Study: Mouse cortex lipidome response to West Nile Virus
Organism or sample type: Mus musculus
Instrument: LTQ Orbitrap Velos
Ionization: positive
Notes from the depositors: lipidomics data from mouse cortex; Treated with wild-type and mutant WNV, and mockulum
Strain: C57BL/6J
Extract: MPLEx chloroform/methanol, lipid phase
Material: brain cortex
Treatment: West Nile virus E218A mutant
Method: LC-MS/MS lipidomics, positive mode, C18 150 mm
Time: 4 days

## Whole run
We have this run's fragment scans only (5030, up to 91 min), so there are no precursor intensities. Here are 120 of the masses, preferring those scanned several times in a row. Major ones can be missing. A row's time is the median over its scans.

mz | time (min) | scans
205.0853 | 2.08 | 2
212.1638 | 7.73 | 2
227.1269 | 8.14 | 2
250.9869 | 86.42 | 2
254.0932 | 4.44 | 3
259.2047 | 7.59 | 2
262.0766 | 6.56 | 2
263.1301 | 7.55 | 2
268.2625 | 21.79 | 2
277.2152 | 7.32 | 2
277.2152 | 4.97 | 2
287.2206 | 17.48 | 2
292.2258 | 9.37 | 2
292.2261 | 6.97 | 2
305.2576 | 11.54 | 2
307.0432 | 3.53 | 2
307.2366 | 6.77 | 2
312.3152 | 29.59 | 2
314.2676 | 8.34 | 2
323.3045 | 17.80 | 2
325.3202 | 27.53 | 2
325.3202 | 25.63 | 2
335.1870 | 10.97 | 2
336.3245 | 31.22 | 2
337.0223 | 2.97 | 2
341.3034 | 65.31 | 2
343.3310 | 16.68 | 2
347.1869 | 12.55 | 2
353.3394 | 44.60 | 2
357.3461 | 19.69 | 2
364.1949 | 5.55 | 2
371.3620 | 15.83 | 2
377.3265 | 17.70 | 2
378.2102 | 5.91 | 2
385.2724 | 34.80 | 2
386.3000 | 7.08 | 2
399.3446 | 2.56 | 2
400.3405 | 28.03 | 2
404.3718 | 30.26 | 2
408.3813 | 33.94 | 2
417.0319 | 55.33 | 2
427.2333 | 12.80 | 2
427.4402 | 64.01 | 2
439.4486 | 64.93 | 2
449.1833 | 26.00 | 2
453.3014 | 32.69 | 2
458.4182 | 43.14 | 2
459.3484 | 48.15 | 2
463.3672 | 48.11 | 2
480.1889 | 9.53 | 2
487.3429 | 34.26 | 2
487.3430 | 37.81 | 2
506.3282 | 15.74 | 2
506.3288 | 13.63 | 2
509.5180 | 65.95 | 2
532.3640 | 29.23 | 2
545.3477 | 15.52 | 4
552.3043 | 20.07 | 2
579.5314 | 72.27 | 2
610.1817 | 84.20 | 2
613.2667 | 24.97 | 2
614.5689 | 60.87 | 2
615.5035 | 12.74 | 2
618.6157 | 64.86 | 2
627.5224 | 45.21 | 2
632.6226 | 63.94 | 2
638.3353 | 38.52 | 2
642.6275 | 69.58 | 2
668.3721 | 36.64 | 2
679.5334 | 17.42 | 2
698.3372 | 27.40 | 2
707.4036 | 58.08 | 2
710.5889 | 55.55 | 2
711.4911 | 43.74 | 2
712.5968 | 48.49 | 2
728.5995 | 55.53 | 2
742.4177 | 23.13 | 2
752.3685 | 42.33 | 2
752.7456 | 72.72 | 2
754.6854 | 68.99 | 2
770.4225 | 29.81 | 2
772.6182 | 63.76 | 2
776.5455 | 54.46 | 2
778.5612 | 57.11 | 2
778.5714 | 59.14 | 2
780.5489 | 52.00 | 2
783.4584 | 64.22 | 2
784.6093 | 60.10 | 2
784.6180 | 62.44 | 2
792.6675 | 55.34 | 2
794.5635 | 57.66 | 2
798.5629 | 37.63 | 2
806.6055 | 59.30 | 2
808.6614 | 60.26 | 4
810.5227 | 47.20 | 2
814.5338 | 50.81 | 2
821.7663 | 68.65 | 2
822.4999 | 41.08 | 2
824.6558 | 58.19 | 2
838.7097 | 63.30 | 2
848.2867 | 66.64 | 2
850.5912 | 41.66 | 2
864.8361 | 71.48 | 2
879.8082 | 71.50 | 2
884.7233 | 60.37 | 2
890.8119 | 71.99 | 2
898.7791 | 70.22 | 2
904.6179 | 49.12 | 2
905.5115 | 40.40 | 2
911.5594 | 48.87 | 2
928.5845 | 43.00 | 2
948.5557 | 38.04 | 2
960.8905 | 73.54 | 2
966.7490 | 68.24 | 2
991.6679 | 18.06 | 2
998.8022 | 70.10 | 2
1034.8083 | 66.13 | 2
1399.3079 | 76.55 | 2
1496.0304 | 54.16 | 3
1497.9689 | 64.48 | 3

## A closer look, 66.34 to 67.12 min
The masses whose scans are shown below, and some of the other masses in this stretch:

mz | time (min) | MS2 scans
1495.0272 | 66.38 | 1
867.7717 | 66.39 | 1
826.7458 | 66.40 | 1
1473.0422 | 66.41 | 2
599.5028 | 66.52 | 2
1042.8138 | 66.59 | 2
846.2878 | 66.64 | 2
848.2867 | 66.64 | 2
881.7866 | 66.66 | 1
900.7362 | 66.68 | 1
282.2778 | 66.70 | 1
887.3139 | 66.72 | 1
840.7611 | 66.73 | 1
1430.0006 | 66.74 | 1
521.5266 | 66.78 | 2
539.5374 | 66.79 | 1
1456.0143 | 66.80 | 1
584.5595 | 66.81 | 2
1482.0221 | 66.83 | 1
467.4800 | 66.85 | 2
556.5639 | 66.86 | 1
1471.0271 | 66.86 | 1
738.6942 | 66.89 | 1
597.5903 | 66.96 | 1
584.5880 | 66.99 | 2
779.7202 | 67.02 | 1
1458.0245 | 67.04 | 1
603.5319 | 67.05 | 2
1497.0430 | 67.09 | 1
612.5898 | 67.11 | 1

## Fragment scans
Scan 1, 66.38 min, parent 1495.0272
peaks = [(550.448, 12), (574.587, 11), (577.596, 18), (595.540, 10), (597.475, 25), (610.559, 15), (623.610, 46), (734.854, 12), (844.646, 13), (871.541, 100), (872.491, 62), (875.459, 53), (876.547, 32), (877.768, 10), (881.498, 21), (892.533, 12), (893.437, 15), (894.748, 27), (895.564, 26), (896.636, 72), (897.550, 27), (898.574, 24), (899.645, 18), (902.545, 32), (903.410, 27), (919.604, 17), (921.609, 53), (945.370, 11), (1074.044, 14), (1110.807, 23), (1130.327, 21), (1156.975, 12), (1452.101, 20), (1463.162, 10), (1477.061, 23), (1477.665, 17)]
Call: Best ion formula, uncertain: C81H151NNaO17P2+. Another ion of the same compound would help confirm this. Much of the strong signal is not assigned to this ion.

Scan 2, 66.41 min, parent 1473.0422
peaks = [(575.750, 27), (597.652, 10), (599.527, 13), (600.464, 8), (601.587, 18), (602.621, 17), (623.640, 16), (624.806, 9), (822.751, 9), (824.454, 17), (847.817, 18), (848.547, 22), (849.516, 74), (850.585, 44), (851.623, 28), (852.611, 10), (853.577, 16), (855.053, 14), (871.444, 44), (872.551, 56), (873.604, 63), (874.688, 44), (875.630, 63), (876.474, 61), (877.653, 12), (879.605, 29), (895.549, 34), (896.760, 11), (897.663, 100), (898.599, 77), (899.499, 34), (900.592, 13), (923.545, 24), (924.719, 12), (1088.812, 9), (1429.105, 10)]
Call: Best ion formula, uncertain: C81H152NO17P2+. Another ion of the same compound would help confirm this. Much of the strong signal is not assigned to this ion.

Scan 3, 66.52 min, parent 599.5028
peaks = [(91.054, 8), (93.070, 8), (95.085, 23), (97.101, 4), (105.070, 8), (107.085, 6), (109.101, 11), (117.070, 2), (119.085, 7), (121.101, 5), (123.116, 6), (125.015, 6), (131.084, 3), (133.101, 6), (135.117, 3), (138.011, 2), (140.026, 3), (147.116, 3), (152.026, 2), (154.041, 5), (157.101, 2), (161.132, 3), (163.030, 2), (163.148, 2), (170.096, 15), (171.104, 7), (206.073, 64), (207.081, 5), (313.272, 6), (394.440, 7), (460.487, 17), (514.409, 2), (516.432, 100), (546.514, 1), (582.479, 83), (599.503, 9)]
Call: Best ion formula, uncertain: C39H68ClN2+. Estimated probability 0.84.
Peaks: m/z 599.503 C39H68ClN2+ precursor; m/z 582.479 C39H65ClN+ (loss of NH3); m/z 516.432 C34H59ClN+ (loss of C5H9N); m/z 460.487 C32H62N+; m/z 394.440 C27H56N+; m/z 206.073 C12H13ClN+; m/z 170.096 C12H12N+; m/z 154.041 C8H9ClN+; m/z 133.101 C10H13+; m/z 125.015 C7H6Cl+; m/z 123.116 C9H15+; m/z 121.101 C9H13+; m/z 119.085 C9H11+; m/z 109.101 C8H13+; m/z 107.085 C8H11+; m/z 105.070 C8H9+; m/z 95.085 C7H11+; m/z 93.070 C7H9+; m/z 91.054 C7H7+

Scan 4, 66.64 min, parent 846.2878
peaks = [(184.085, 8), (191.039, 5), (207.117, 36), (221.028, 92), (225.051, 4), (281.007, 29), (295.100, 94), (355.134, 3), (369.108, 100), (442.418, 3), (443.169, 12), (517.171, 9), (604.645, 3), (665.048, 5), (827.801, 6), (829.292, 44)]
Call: Reads as siloxane background ion. A better scan would help confirm this. Estimated probability 0.93.

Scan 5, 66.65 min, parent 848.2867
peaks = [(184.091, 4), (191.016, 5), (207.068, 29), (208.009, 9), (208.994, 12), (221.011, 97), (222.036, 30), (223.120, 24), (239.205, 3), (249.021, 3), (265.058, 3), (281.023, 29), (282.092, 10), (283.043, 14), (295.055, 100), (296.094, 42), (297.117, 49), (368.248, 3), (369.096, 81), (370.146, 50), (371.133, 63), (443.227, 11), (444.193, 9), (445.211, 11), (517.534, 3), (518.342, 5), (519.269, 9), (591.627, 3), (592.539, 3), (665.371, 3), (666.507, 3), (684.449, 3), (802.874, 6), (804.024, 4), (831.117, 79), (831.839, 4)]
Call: Reads as siloxane background ion. A better scan would help confirm this. Estimated probability 0.93.

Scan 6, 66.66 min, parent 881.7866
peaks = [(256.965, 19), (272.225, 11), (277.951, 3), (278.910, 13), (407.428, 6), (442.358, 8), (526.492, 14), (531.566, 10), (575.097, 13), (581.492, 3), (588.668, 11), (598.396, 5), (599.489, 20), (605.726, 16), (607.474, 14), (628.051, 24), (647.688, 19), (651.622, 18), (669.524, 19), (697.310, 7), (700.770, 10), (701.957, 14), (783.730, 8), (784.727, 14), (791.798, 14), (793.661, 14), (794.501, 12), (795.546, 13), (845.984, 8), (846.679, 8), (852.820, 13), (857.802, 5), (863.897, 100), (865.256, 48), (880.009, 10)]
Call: Best ion formula, uncertain: C53H105N2O7+. Another ion of the same compound would help confirm this.

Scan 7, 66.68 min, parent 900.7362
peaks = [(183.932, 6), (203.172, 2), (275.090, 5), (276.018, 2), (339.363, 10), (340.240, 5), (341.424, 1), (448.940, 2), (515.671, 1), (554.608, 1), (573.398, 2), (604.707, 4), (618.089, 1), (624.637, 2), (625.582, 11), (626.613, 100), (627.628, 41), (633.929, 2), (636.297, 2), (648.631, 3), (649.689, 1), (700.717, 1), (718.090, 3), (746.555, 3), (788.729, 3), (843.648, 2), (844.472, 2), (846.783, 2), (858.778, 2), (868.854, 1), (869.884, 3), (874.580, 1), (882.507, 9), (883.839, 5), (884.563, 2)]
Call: Best ion formula, uncertain: C52H103NO8P+. A better scan would help confirm this. Estimated probability 0.72.
Peaks: m/z 627.628 C40H83O4+; m/z 275.090 C15H15O5+

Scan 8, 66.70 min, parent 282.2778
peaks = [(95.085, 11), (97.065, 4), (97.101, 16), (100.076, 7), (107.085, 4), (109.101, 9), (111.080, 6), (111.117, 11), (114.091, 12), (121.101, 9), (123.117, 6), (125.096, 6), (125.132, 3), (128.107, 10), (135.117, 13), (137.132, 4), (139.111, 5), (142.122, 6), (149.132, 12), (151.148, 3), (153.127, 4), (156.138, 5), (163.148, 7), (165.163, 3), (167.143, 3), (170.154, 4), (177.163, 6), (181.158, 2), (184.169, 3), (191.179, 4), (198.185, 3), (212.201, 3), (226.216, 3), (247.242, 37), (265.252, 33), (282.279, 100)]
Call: Tentatively the lipid FA 18:1 amide (C18H35NO, [M+H]+). Estimated probability 0.53.
Peaks: m/z 282.279 C18H36NO+ precursor; m/z 265.252 C18H33O+ (loss of NH3); m/z 247.242 C18H31+ (loss of H2O + NH3); m/z 226.216 C14H28NO+ (loss of C4H8); m/z 212.201 C13H26NO+ (loss of C5H10); m/z 198.185 C12H24NO+ (loss of C6H12); m/z 184.169 C11H22NO+ (loss of C7H14); m/z 181.158 C12H21O+; m/z 170.154 C10H20NO+; m/z 167.143 C11H19O+; m/z 165.163 C12H21+; m/z 156.138 C9H18NO+; m/z 153.127 C10H17O+; m/z 151.148 C11H19+; m/z 149.132 C11H17+; m/z 142.122 C8H16NO+; m/z 139.111 C9H15O+; m/z 137.132 C10H17+; m/z 135.117 C10H15+; m/z 128.107 C7H14NO+; m/z 125.132 C9H17+; m/z 125.096 C8H13O+; m/z 123.117 C9H15+; m/z 121.101 C9H13+; m/z 114.091 C6H12NO+; m/z 111.117 C8H15+; m/z 111.080 C7H11O+; m/z 109.101 C8H13+; m/z 107.085 C8H11+; m/z 100.076 C5H10NO+; m/z 97.101 C7H13+; m/z 97.065 C6H9O+; m/z 95.085 C7H11+

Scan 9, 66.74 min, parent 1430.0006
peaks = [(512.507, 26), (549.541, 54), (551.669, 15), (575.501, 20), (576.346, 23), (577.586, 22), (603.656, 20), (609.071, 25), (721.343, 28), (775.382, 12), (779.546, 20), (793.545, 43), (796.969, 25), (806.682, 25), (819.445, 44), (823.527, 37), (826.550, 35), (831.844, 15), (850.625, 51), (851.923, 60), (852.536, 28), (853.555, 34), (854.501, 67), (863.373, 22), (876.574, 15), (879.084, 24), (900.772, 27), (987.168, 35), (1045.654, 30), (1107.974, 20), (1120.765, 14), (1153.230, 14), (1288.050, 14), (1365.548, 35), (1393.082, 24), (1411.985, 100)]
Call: Best ion formula, uncertain: C79H147O17P2+. Another ion of the same compound would help confirm this. Much of the strong signal is not assigned to this ion.

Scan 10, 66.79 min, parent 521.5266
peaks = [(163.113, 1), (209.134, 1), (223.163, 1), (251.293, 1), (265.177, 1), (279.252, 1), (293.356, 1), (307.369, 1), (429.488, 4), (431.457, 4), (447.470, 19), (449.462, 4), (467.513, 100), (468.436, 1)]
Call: Reads as inorganic or metal-containing ion. A better scan would help confirm this. Estimated probability 0.78.

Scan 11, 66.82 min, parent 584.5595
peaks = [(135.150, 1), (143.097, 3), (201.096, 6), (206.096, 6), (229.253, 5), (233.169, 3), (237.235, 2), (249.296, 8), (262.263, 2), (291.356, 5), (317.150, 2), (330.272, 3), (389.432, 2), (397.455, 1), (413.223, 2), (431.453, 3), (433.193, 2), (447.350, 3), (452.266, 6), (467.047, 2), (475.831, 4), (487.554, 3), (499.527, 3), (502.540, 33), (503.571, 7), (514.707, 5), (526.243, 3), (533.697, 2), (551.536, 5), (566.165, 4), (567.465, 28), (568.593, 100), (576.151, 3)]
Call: Best ion formula, uncertain: C36H74NO4+.

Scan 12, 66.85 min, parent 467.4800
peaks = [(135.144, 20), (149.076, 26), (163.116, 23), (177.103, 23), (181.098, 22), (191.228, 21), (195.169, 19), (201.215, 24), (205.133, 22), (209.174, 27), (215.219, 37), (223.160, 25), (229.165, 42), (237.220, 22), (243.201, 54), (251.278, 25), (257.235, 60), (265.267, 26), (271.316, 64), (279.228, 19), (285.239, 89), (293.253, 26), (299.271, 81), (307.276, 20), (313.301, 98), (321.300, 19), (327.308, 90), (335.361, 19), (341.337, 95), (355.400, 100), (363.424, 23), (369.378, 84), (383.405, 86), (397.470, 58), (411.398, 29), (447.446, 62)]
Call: Best ion formula, uncertain: C31H63O2+. A better scan would help confirm this. Much of the strong signal is not assigned to this ion.

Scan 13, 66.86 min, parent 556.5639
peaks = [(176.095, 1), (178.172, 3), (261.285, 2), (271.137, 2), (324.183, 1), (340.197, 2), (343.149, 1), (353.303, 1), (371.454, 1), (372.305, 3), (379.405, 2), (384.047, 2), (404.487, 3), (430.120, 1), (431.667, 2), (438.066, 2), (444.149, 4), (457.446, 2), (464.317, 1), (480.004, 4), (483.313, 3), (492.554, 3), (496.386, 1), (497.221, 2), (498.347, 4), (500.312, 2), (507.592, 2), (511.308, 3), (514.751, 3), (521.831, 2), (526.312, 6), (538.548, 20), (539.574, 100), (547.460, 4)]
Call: Composition C35H74NO3+; not identified further. A better scan would help confirm this. Much of the strong signal is not assigned to this ion.

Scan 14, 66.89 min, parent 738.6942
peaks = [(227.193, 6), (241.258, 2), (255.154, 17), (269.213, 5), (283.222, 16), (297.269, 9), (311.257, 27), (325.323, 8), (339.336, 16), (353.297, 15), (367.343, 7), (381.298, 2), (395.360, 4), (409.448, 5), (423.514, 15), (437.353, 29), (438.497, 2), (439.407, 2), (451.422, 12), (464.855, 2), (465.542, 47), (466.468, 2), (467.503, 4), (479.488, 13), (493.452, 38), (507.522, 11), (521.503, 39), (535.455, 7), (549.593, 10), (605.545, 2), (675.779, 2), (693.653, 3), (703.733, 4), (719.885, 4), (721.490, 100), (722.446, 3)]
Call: Best ion formula, uncertain: C46H92NO5+.

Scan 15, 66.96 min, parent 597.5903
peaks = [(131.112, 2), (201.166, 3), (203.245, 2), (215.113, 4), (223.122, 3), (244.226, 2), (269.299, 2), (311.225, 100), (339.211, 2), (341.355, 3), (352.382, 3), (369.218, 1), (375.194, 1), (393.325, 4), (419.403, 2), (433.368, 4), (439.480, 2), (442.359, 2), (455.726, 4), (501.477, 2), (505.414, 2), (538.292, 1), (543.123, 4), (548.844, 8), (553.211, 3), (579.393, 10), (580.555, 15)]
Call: Best ion formula, uncertain: C37H77N2O3+. A better scan would help confirm this.

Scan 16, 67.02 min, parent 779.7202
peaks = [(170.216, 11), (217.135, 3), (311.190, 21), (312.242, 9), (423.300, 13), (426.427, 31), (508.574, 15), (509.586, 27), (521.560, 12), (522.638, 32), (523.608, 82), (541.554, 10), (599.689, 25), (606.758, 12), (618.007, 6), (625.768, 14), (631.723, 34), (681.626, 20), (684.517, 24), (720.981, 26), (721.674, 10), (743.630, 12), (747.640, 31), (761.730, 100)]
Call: Best ion formula, uncertain: C48H95N2O5+. Another ion of the same compound would help confirm this.

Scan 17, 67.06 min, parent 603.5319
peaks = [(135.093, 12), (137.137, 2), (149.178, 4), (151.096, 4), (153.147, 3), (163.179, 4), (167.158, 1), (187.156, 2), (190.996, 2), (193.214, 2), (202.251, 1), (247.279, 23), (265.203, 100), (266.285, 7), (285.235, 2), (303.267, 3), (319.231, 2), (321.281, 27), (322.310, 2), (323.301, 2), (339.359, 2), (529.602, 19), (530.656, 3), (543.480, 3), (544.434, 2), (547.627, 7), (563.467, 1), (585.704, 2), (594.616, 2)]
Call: Best ion formula, uncertain: C39H71O4+.

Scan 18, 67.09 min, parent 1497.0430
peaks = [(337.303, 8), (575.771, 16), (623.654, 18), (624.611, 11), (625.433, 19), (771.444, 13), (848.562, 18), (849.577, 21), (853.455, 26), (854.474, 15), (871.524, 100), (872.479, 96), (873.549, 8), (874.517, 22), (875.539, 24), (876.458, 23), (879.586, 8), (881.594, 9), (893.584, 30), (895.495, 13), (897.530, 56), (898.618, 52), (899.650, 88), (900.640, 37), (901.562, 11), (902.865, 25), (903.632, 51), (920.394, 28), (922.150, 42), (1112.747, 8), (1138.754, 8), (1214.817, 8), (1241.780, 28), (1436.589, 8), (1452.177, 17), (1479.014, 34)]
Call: Best ion formula, uncertain: C81H153NNaO17P2+. Another ion of the same compound would help confirm this. Much of the strong signal is not assigned to this ion.

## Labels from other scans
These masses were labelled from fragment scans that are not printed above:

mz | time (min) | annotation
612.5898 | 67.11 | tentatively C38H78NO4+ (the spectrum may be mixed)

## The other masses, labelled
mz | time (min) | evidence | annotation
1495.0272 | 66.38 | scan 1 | tentatively C81H151NNaO17P2+ (the spectrum may be mixed)
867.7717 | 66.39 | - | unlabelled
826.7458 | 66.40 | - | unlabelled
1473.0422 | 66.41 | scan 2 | tentatively C81H152NO17P2+ (the spectrum may be mixed)
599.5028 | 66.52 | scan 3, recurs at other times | tentatively C39H68ClN2+ (perhaps background, or a peak's tail)
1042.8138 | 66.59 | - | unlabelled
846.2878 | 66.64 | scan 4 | probably a siloxane background ion
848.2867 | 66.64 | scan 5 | probably a siloxane background ion
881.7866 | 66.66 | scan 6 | tentatively C53H105N2O7+
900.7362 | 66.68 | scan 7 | tentatively C52H103NO8P+
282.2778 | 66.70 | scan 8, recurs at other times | tentatively FA 18:1 amide, C18H35NO [M+H]+, usually a lab contaminant (perhaps background, or a peak's tail)
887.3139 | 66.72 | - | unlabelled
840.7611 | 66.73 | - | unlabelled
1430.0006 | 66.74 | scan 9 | tentatively C79H147O17P2+ (the spectrum may be mixed)
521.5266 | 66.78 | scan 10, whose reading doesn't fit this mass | unlabelled
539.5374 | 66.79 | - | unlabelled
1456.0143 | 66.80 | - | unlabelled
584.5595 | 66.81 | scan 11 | tentatively C36H74NO4+
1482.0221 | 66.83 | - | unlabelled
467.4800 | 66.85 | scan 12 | tentatively C31H63O2+ (the spectrum may be mixed)
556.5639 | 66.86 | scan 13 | probably C35H74NO3+ (the spectrum may be mixed)
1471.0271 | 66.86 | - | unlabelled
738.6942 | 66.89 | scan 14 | tentatively C46H92NO5+
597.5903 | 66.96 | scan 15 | tentatively C37H77N2O3+
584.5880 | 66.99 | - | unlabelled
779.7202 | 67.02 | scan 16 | tentatively C48H95N2O5+
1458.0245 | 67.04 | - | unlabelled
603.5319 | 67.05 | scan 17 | tentatively C39H71O4+
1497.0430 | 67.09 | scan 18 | tentatively C81H153NNaO17P2+ (the spectrum may be mixed)